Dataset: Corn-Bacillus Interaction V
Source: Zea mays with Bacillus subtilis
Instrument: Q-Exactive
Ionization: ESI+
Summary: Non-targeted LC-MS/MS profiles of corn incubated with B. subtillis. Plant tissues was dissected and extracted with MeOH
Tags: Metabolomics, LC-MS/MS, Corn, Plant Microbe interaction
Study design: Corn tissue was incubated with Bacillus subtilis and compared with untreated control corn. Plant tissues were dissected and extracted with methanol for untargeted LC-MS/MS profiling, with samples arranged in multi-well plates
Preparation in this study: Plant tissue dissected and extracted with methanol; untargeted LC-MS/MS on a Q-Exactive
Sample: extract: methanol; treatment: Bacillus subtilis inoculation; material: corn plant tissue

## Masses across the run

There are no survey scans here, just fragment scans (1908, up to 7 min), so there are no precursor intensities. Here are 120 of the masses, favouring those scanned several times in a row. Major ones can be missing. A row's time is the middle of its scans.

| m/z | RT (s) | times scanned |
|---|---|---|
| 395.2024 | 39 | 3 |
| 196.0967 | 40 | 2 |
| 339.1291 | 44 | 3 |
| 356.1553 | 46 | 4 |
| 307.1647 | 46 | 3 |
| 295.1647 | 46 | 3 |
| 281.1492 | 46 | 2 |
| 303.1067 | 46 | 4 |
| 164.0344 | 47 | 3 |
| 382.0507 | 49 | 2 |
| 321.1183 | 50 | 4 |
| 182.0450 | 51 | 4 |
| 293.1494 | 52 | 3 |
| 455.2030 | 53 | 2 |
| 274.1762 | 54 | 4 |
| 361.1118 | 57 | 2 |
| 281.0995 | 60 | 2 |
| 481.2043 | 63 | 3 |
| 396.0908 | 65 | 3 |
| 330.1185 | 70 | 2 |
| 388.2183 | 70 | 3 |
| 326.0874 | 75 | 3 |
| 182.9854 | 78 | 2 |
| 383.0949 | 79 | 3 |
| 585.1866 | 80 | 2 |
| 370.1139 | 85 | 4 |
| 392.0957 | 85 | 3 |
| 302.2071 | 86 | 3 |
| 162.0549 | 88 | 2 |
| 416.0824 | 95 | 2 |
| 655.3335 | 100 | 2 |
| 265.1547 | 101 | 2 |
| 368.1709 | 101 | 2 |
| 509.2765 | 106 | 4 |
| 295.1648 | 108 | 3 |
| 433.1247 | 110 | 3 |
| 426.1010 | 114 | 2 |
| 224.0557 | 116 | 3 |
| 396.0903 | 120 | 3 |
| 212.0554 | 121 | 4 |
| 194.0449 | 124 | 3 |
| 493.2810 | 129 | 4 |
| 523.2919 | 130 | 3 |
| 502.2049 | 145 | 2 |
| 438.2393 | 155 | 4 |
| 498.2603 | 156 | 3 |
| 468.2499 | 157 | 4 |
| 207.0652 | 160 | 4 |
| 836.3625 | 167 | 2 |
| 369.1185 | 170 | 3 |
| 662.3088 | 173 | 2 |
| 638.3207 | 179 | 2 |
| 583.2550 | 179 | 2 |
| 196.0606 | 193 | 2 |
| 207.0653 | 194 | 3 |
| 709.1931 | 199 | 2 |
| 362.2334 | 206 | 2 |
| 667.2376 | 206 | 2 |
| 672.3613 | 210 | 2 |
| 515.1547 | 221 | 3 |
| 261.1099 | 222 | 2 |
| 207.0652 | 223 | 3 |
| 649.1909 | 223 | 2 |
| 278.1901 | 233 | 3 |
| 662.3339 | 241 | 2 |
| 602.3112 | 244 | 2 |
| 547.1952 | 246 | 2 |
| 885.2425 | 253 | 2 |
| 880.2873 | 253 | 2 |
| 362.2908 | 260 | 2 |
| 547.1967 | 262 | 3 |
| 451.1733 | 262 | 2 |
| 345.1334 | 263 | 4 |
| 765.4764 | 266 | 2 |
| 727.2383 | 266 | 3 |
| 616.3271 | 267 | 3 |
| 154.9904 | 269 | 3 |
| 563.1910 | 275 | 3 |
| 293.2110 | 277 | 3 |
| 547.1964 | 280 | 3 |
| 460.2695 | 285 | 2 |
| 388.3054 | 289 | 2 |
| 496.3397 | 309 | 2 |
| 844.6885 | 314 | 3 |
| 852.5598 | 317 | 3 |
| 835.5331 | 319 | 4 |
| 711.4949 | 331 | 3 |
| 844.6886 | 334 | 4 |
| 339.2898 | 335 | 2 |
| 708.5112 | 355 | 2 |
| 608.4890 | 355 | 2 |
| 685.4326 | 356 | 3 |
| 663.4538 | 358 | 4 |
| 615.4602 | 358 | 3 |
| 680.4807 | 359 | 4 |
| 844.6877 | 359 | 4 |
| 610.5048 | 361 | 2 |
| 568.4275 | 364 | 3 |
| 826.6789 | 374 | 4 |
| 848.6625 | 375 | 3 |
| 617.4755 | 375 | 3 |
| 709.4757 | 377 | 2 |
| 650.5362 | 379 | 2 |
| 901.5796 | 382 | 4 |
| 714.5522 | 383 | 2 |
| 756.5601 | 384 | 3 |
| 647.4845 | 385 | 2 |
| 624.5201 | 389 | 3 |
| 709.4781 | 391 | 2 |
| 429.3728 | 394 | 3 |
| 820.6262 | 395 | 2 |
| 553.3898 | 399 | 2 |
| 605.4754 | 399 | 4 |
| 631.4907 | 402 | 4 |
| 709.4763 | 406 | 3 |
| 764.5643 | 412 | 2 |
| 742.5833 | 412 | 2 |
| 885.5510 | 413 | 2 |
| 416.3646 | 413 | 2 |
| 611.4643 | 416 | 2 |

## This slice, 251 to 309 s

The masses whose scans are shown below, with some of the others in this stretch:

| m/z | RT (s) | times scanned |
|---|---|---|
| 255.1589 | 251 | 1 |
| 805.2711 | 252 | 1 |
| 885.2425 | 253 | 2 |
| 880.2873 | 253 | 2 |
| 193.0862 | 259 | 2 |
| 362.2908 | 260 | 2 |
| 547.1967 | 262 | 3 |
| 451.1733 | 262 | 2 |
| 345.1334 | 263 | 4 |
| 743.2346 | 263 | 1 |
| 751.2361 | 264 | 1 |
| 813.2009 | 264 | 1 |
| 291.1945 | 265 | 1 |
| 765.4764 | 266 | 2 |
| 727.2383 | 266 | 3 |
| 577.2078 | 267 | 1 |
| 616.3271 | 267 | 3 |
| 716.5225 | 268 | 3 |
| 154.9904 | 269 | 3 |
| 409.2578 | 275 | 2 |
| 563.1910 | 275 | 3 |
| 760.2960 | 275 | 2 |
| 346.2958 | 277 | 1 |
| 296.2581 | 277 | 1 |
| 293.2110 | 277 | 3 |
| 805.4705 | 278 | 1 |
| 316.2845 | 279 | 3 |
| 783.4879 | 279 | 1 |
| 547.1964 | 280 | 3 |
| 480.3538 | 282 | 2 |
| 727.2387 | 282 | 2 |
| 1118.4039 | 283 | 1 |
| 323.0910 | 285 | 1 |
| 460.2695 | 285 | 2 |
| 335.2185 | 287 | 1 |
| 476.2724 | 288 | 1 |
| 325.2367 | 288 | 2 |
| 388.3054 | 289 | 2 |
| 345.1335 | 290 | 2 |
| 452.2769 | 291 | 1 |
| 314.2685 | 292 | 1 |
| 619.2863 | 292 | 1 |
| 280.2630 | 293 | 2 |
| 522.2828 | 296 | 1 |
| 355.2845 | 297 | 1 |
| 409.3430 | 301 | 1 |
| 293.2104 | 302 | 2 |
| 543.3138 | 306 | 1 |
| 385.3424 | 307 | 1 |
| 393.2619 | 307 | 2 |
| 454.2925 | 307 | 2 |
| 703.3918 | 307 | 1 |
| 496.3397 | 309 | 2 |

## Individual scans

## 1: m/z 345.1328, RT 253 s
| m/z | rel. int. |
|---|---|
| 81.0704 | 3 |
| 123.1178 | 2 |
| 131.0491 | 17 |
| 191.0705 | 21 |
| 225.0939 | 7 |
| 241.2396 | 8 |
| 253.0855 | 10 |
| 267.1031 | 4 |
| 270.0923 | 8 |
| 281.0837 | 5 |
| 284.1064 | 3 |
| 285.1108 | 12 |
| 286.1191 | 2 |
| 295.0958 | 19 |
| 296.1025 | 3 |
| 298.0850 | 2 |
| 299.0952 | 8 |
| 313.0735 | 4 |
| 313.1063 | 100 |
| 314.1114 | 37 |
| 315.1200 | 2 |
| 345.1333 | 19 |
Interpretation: Ion formula C19H21O6+; adduct and structure open. Estimated probability 0.99.
Assigned peaks:
- m/z 345.1333 precursor
- m/z 313.1063 C18H17O5+ (CH4O lost)
- m/z 295.0958 C18H15O4+
- m/z 285.1108 C17H17O4+ (C2H4O2 lost)
- m/z 253.0855 C16H13O3+ (C3H8O3 lost)
- m/z 191.0705 C11H11O3+ (C8H10O3 lost)
- m/z 131.0491 C9H7O+

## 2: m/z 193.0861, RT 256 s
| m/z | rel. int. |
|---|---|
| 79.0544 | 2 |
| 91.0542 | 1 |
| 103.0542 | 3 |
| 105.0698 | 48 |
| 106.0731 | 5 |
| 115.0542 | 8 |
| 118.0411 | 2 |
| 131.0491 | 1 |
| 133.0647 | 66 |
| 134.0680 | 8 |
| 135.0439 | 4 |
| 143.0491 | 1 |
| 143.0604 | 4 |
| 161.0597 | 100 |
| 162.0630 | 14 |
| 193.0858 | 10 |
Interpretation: Ion formula C11H13O3+; adduct and structure open. Estimated probability 1.00. Likely class: Phenols.
Assigned peaks:
- m/z 193.0858 precursor
- m/z 161.0597 C10H9O2+ (CH4O lost)
- m/z 135.0439 C8H7O2+ (C3H6O lost)
- m/z 133.0647 C9H9O+ (C2H4O2 lost)
- m/z 115.0542 C9H7+ (C2H6O3 lost)
- m/z 105.0698 C8H9+ (C3H4O3 lost)

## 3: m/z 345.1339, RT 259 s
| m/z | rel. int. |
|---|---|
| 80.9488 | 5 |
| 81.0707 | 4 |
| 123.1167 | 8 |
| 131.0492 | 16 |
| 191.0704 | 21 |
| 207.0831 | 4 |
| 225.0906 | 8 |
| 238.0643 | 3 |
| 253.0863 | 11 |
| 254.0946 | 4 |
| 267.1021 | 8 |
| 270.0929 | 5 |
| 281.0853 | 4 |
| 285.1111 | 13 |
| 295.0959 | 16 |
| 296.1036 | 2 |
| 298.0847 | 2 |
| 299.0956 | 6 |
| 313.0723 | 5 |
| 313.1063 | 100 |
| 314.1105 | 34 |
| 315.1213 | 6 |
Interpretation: Ion formula C19H21O6+; adduct and structure open. Estimated probability 0.99.
Assigned peaks:
- m/z 315.1213 C18H19O5+ (CH2O lost)
- m/z 313.1063 C18H17O5+ (CH4O lost)
- m/z 295.0959 C18H15O4+
- m/z 285.1111 C17H17O4+ (C2H4O2 lost)
- m/z 267.1021 C17H15O3+ (C2H6O3 lost)
- m/z 253.0863 C16H13O3+ (C3H8O3 lost)
- m/z 225.0906 C15H13O2+ (C4H8O4 lost)
- m/z 191.0704 C11H11O3+ (C8H10O3 lost)
- m/z 131.0492 C9H7O+
- m/z 123.1167 C9H15+

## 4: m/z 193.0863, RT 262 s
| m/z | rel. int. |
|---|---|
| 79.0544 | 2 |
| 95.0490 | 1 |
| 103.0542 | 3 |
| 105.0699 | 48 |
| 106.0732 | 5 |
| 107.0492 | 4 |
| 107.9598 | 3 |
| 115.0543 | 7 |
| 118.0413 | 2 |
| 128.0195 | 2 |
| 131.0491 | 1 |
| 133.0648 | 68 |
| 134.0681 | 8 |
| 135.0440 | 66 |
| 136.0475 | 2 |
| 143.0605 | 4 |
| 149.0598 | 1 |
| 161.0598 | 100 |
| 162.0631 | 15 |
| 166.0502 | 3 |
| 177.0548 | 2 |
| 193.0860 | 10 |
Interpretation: Ion formula C11H13O3+; adduct and structure open. Estimated probability 1.00. Likely class: Phenols.
Assigned peaks:
- m/z 193.0860 precursor
- m/z 161.0598 C10H9O2+ (CH4O lost)
- m/z 135.0440 C8H7O2+ (C3H6O lost)
- m/z 133.0648 C9H9O+ (C2H4O2 lost)
- m/z 115.0543 C9H7+ (C2H6O3 lost)
- m/z 105.0699 C8H9+ (C3H4O3 lost)

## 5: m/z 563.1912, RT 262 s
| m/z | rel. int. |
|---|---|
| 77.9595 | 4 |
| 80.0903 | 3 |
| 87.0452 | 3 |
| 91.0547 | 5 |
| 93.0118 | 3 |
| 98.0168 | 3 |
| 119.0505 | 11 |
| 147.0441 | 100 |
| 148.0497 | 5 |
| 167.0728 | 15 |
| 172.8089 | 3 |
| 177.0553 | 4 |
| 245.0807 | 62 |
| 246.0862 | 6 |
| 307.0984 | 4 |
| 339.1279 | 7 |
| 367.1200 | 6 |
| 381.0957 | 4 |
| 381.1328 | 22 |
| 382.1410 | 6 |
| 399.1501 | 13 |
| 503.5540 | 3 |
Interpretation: Ion formula C31H31O10+; adduct and structure open. Estimated probability 0.95.
Assigned peaks:
- m/z 381.1328 C22H21O6+ (C9H10O4 lost)
- m/z 381.0957 C21H17O7+ (C10H14O3 lost)
- m/z 245.0807 C14H13O4+
- m/z 147.0441 C9H7O2+
- m/z 91.0547 C7H7+
Structure candidates for C31H30O10 [M+H]+, most likely first:
- COC(=O)C=Cc1cc(OC)c2c(c1)C(COC(=O)C=Cc1ccc(O)cc1)C(c1cc(OC)c(O)c(OC)c1)O2 (in silico), p=0.08
- COc1cc(C=C(C=O)C(=Cc2cc(OC)c(O)c(OC)c2)COC(=O)C=Cc2ccc(O)cc2)cc(OC)c1O (in silico), p=0.06
- none of these, p=0.86

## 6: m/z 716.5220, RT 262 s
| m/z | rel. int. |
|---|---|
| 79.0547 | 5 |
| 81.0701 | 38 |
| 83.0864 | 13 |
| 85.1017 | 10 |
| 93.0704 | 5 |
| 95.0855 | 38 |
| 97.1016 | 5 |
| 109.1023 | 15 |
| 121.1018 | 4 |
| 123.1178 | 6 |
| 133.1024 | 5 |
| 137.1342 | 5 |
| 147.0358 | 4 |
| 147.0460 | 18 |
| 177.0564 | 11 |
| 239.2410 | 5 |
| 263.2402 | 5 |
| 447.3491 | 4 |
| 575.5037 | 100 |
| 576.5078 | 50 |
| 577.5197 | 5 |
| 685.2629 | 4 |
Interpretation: Fragments are those of a phosphatidylethanolamine. Mass fits PE 34:2, C39H74NO8P, as [M+H]+. Only the total of carbons and double bonds is known.
Assigned peaks:
- m/z 577.5197 C37H69O4+ (C2H6NO4P lost)
- m/z 575.5037 C37H67O4+ (C2H8NO4P lost)
- m/z 447.3491 C28H47O4+
- m/z 177.0564 C13H7N+•
- m/z 123.1178 C9H15+
- m/z 97.1016 C7H13+
- m/z 95.0855 C7H11+
- m/z 93.0704 C7H9+
- m/z 85.1017 C6H13+
- m/z 83.0864 C6H11+
- m/z 81.0701 C6H9+
- m/z 79.0547 C6H7+

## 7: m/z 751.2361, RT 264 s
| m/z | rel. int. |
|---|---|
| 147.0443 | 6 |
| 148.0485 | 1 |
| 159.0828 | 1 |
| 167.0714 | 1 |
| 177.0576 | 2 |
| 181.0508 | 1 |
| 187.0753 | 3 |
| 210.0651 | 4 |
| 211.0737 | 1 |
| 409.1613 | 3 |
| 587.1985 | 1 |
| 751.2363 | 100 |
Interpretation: Likely formula C40H40O13 ([M+Na]+, ion C40H40NaO13+). Another ion of the same compound would help confirm this. Estimated probability 0.92.
Assigned peaks:
- m/z 751.2363 precursor
- m/z 409.1613 C22H26NaO6+
- m/z 211.0737 C12H12NaO2+
- m/z 210.0651 C12H11NaO2+•
- m/z 187.0753 C12H11O2+
- m/z 147.0443 C9H7O2+

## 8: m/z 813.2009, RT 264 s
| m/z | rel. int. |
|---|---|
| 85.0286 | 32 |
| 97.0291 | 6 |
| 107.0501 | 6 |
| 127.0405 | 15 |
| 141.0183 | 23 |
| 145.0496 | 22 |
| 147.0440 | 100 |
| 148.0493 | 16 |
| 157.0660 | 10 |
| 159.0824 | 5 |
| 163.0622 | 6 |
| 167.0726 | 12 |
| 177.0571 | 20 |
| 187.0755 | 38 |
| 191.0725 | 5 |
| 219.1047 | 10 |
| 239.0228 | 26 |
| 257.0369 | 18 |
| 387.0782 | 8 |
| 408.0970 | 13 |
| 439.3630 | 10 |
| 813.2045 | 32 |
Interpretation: Small ions: 97.0291 C5H5O2+, 85.0286 C4H5O2+.

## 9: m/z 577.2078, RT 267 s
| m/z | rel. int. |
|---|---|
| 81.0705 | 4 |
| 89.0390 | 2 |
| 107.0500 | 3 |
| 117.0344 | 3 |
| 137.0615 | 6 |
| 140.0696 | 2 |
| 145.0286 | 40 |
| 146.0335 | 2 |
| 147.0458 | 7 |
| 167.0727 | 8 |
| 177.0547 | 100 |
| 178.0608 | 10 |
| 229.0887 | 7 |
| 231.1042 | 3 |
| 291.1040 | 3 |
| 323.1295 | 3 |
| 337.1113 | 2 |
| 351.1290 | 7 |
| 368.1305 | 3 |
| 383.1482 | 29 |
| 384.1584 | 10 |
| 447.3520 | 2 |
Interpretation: Ion formula C32H33O10+; adduct and structure open. Estimated probability 0.90.
Assigned peaks:
- m/z 383.1482 C22H23O6+ (C10H10O4 lost)
- m/z 351.1290 C14H23O10+
- m/z 177.0547 C10H9O3+
- m/z 145.0286 C9H5O2+

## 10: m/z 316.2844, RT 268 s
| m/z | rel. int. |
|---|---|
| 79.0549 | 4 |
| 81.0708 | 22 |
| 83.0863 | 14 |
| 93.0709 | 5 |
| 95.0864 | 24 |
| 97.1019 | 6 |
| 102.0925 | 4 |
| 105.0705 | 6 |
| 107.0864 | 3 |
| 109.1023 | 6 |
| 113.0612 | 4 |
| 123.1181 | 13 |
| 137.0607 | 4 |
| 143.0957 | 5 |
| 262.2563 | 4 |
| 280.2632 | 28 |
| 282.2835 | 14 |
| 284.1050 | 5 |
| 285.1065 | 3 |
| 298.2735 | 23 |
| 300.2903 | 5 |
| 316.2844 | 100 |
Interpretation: Ion formula C18H38NO3+; adduct and structure open. Estimated probability 0.99.
Assigned peaks:
- m/z 316.2844 precursor
- m/z 298.2735 C18H36NO2+ (H2O lost)
- m/z 280.2632 C18H34NO+ (2 H2O lost)
- m/z 107.0864 C8H11+
- m/z 105.0705 C8H9+
- m/z 97.1019 C7H13+
- m/z 95.0864 C7H11+
- m/z 83.0863 C6H11+
- m/z 81.0708 C6H9+
- m/z 79.0549 C6H7+

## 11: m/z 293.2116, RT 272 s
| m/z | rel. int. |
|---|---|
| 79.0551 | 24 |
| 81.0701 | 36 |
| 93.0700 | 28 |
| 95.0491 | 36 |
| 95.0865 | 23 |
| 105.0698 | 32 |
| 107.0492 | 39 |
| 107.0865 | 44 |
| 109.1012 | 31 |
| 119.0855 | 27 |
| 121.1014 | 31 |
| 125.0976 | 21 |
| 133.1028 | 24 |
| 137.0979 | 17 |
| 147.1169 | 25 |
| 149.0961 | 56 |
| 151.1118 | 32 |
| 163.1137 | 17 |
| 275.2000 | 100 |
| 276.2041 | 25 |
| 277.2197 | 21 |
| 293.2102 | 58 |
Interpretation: Ion formula C18H29O3+; adduct and structure open. Estimated probability 1.00. Likely class: Fatty Acyls.
Assigned peaks:
- m/z 293.2102 precursor
- m/z 275.2000 C18H27O2+ (H2O lost)
- m/z 151.1118 C10H15O+ (C8H14O2 lost)
- m/z 149.0961 C10H13O+ (C8H16O2 lost)
- m/z 147.1169 C11H15+ (C7H14O3 lost)
- m/z 121.1014 C9H13+ (C9H16O3 lost)
- m/z 119.0855 C9H11+ (C9H18O3 lost)
- m/z 109.1012 C8H13+ (C10H16O3 lost)
- m/z 107.0865 C8H11+ (C10H18O3 lost)
- m/z 107.0492 C7H7O+ (C11H22O2 lost)
- m/z 105.0698 C8H9+ (C10H20O3 lost)
- m/z 95.0865 C7H11+ (C11H18O3 lost)
- m/z 95.0491 C6H7O+ (C12H22O2 lost)
- m/z 93.0700 C7H9+
- m/z 81.0701 C6H9+
- m/z 79.0551 C6H7+

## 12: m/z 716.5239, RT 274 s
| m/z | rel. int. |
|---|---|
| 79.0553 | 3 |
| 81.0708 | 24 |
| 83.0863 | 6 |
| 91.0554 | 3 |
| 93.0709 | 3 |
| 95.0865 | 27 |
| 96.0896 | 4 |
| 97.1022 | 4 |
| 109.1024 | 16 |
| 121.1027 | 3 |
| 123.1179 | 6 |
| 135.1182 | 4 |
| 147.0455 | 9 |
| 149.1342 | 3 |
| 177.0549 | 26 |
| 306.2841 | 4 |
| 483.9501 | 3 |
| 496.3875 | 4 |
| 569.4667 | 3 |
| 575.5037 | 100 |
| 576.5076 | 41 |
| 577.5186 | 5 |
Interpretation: Lipid: PE 34:2 (C39H74NO8P, [M+H]+).
Assigned peaks:
- m/z 577.5186 C37H69O4+ (C2H6NO4P lost)
- m/z 575.5037 C37H67O4+ (C2H8NO4P lost)
- m/z 177.0549 C10H9O3+
- m/z 95.0865 C7H11+
- m/z 83.0863 C6H11+
- m/z 81.0708 C6H9+

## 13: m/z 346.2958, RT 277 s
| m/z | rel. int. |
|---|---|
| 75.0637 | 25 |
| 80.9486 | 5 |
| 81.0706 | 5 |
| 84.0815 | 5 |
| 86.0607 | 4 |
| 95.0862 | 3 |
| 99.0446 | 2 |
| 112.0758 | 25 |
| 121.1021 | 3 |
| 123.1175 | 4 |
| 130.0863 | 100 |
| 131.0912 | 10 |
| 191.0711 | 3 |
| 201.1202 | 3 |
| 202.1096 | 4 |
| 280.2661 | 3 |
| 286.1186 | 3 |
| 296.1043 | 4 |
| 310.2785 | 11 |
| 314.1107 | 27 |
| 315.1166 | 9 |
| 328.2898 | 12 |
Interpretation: Small ions: 130.0863 C6H12NO2+, 112.0758 C6H10NO+, 81.0706 C6H9+. Ranked ion formulas (unconfirmed): C19H40NO4+, score 0.44.

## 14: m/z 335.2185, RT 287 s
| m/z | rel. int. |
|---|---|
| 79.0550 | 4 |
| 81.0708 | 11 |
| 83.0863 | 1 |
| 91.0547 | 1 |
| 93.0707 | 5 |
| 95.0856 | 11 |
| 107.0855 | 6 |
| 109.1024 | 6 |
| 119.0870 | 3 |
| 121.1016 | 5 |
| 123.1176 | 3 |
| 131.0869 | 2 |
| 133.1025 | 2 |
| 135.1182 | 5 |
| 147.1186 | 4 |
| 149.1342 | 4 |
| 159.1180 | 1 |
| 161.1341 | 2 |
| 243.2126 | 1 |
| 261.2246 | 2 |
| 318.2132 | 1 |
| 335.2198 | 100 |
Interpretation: Likely formula C18H32O4 ([M+Na]+, ion C18H32NaO4+). Estimated probability 0.90.
Assigned peaks:
- m/z 335.2198 precursor
- m/z 123.1176 C9H15+
- m/z 121.1016 C9H13+
- m/z 107.0855 C8H11+
- m/z 95.0856 C7H11+
- m/z 93.0707 C7H9+
- m/z 91.0547 C7H7+
- m/z 83.0863 C6H11+
- m/z 81.0708 C6H9+
- m/z 79.0550 C6H7+

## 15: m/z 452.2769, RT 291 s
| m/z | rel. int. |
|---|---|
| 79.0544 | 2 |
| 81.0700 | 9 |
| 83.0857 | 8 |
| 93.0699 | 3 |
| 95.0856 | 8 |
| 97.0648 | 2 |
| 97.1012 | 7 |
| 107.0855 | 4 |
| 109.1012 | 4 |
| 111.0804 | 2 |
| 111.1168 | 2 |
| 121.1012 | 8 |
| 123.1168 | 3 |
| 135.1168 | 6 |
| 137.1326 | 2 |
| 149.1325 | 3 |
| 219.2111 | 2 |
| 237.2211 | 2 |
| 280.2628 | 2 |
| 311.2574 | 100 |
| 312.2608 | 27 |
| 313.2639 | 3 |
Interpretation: Level 3: LPE 16:1 | C21H42NO7P | [M+H]+.
Assigned peaks:
- m/z 311.2574 C19H35O3+ (C2H8NO4P lost)
- m/z 135.1168 C10H15+
- m/z 121.1012 C9H13+
- m/z 109.1012 C8H13+
- m/z 97.1012 C7H13+
- m/z 95.0856 C7H11+
- m/z 83.0857 C6H11+
- m/z 81.0700 C6H9+

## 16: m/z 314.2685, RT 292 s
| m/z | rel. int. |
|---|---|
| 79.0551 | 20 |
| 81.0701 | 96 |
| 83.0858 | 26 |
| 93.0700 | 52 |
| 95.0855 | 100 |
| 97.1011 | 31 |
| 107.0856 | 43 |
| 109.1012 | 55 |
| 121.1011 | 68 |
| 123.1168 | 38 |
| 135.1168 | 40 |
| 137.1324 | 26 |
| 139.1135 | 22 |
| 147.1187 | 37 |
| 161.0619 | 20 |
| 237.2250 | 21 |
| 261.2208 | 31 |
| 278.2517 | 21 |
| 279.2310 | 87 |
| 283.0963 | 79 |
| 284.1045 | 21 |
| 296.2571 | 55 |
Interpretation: Ion formula C18H36NO3+; adduct and structure open. Estimated probability 1.00.
Assigned peaks:
- m/z 296.2571 C18H34NO2+ (H2O lost)
- m/z 279.2310 C18H31O2+ (H2O + NH3 lost)
- m/z 261.2208 C18H29O+ (2 H2O + NH3 lost)
- m/z 137.1324 C10H17+ (C8H19NO3 lost)
- m/z 135.1168 C10H15+
- m/z 123.1168 C9H15+ (C9H21NO3 lost)
- m/z 121.1011 C9H13+
- m/z 109.1012 C8H13+
- m/z 107.0856 C8H11+
- m/z 97.1011 C7H13+
- m/z 95.0855 C7H11+
- m/z 93.0700 C7H9+
- m/z 83.0858 C6H11+
- m/z 81.0701 C6H9+
- m/z 79.0551 C6H7+

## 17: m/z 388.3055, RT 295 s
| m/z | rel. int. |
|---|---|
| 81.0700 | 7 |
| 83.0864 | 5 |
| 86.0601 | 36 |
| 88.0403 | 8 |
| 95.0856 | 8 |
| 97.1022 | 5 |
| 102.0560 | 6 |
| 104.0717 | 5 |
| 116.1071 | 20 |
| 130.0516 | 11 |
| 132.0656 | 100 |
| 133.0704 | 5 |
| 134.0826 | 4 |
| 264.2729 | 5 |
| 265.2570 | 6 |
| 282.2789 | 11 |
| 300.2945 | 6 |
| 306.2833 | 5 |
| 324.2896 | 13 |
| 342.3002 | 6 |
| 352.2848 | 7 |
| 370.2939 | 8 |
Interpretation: Likely formula C21H41NO5 ([M+H]+, ion C21H42NO5+). Estimated probability 0.80.
Assigned peaks:
- m/z 370.2939 C21H40NO4+ (H2O lost)
- m/z 352.2848 C21H38NO3+ (2 H2O lost)
- m/z 342.3002 C20H40NO3+ (CH2O2 lost)
- m/z 324.2896 C20H38NO2+ (CH2O2 + H2O lost)
- m/z 282.2789 C18H36NO+ (C3H6O4 lost)
- m/z 132.0656 C5H10NO3+
- m/z 116.1071 C6H14NO+
- m/z 102.0560 C4H8NO2+
- m/z 95.0856 C7H11+
- m/z 88.0403 C3H6NO2+
- m/z 86.0601 C4H8NO+
- m/z 83.0864 C6H11+
- m/z 81.0700 C6H9+

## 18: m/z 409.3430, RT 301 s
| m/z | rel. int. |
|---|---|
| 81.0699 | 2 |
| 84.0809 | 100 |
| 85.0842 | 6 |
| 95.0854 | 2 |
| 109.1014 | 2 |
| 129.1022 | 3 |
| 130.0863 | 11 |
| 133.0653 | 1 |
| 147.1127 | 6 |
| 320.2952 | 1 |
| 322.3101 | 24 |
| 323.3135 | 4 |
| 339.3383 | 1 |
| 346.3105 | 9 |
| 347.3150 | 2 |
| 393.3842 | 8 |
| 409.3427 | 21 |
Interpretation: C24H44N2O3, [M+H]+: FA 18:2 amide of lysine or an isomer (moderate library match). Compound class: N-acyl amide.
Assigned peaks:
- m/z 409.3427 precursor
- m/z 346.3105 C23H40NO+ (CH5NO2 lost)
- m/z 147.1127 C6H15N2O2+
- m/z 130.0863 C6H12NO2+
- m/z 129.1022 C6H13N2O+
- m/z 109.1014 C8H13+
- m/z 95.0854 C7H11+
- m/z 84.0809 C5H10N+
- m/z 81.0699 C6H9+

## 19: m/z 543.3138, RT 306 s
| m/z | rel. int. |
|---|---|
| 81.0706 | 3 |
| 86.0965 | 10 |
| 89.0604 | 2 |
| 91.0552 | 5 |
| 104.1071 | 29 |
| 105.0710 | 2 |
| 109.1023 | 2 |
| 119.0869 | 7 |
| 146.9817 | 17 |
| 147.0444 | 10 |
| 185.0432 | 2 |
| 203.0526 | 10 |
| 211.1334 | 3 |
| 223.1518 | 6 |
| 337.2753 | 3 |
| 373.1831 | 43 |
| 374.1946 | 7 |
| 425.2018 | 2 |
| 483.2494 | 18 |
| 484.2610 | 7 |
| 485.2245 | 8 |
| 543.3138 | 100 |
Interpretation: Small ions: 104.1071 C5H14NO+, 86.0965 C5H12N+, 81.0706 C6H9+. Possible markers: 104.1071 (choline), 86.0965 (leucine or isoleucine immonium).

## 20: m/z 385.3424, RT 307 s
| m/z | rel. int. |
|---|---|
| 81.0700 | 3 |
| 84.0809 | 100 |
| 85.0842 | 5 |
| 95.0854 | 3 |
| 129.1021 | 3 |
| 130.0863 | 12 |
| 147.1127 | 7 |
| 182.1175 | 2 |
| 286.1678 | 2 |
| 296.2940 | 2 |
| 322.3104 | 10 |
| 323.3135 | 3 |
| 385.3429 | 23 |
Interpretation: Likely formula C22H44N2O3 ([M+H]+, ion C22H45N2O3+). Estimated probability 0.98. Likely class: Carboxylic acids and derivatives.
Assigned peaks:
- m/z 385.3429 precursor
- m/z 322.3104 C21H40NO+ (CH5NO2 lost)
- m/z 147.1127 C6H15N2O2+
- m/z 130.0863 C6H12NO2+
- m/z 84.0809 C5H10N+
Structure candidates for C22H44N2O3 [M+H]+, most likely first:
- 2-amino-6-(hexadecanoylamino)hexanoic acid, CCCCCCCCCCCCCCCC(=O)NCCCCC(N)C(=O)O, p=0.18
- Lys-C16:0, CCCCCCCCCCCCCCCC(=O)NC(CCCCN)C(=O)O, p=0.12
- none of these, p=0.70

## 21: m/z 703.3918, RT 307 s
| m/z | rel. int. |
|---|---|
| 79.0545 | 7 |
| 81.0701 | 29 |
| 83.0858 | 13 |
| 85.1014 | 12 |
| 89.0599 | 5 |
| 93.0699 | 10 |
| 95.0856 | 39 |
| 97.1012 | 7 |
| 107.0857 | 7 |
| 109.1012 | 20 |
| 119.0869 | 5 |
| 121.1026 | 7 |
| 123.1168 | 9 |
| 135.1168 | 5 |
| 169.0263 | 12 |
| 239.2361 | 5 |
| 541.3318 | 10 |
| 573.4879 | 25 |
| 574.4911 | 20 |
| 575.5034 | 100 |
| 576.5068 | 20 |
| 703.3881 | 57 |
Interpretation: Small ions: 135.1168 C10H15+, 123.1168 C9H15+, 109.1012 C8H13+, 107.0857 C8H11+, 97.1012 C7H13+, 95.0856 C7H11+, 93.0699 C7H9+, 89.0599 C4H9O2+, 85.1014 C6H13+, 83.0858 C6H11+, 81.0701 C6H9+, 79.0545 C6H7+.

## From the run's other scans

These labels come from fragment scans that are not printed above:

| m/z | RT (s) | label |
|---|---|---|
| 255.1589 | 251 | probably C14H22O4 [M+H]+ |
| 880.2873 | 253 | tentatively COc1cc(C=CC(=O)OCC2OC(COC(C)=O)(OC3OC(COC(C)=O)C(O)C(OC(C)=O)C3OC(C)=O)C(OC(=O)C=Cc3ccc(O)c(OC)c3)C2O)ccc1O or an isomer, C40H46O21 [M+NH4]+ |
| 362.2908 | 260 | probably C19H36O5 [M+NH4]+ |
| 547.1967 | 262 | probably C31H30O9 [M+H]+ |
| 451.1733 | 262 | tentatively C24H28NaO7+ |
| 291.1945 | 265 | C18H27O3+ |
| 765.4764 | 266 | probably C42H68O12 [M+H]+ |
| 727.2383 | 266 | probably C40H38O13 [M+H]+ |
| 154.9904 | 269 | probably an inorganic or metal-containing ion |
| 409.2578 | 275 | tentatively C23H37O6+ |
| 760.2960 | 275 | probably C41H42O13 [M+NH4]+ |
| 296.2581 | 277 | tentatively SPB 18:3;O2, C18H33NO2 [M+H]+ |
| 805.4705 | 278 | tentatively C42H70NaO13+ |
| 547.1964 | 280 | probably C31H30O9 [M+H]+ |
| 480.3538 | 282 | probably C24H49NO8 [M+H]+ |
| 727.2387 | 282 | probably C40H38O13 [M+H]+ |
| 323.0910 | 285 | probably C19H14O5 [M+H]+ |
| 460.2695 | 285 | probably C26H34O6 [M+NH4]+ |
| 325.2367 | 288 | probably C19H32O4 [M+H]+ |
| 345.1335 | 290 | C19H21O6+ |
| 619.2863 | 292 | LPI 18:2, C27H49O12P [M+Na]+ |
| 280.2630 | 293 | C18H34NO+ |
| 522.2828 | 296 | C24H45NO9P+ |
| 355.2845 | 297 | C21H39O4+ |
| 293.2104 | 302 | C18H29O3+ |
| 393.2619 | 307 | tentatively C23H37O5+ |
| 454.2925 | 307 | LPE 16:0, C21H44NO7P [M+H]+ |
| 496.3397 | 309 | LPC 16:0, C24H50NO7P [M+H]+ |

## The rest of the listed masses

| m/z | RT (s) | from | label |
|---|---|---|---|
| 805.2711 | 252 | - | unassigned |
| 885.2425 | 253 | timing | probably [M+Na]+ of the molecule that gives 880.2873 (C40H46O21) |
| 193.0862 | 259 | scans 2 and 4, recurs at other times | C11H13O3+ (perhaps background, or a peak's tail) |
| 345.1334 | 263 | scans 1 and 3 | C19H21O6+ |
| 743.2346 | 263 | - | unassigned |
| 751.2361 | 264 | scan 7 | probably C40H40O13 [M+Na]+ |
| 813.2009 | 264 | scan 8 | unassigned |
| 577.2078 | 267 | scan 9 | C32H33O10+ |
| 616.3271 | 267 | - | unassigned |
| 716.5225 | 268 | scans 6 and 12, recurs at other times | PE 34:2, C39H74NO8P [M+H]+ (perhaps background, or a peak's tail) |
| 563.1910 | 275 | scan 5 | C31H31O10+ |
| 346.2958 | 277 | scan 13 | unassigned |
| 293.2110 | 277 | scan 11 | C18H29O3+ |
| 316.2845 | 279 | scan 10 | C18H38NO3+ |
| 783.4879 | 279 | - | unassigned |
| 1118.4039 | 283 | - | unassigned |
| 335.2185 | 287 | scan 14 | probably C18H32O4 [M+Na]+ |
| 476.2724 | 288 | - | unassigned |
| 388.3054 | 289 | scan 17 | probably C21H41NO5 [M+H]+ |
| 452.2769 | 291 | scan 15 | LPE 16:1, C21H42NO7P [M+H]+ |
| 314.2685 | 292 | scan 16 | C18H36NO3+ |
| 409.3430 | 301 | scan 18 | tentatively FA 18:2 amide of lysine or an isomer, C24H44N2O3 [M+H]+ |
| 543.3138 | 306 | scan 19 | unassigned |
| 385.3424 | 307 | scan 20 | probably C22H44N2O3 [M+H]+ |
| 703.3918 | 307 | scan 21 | unassigned |

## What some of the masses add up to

- At 253 s, 2 masses probably come from one molecule, tentatively COc1cc(C=CC(=O)OCC2OC(COC(C)=O)(OC3OC(COC(C)=O)C(O)C(OC(C)=O)C3OC(C)=O)C(OC(=O)C=Cc3ccc(O)c(OC)c3)C2O)ccc1O or an isomer (C40H46O21): 880.2873 [M+NH4]+ and 885.2425 [M+Na]+.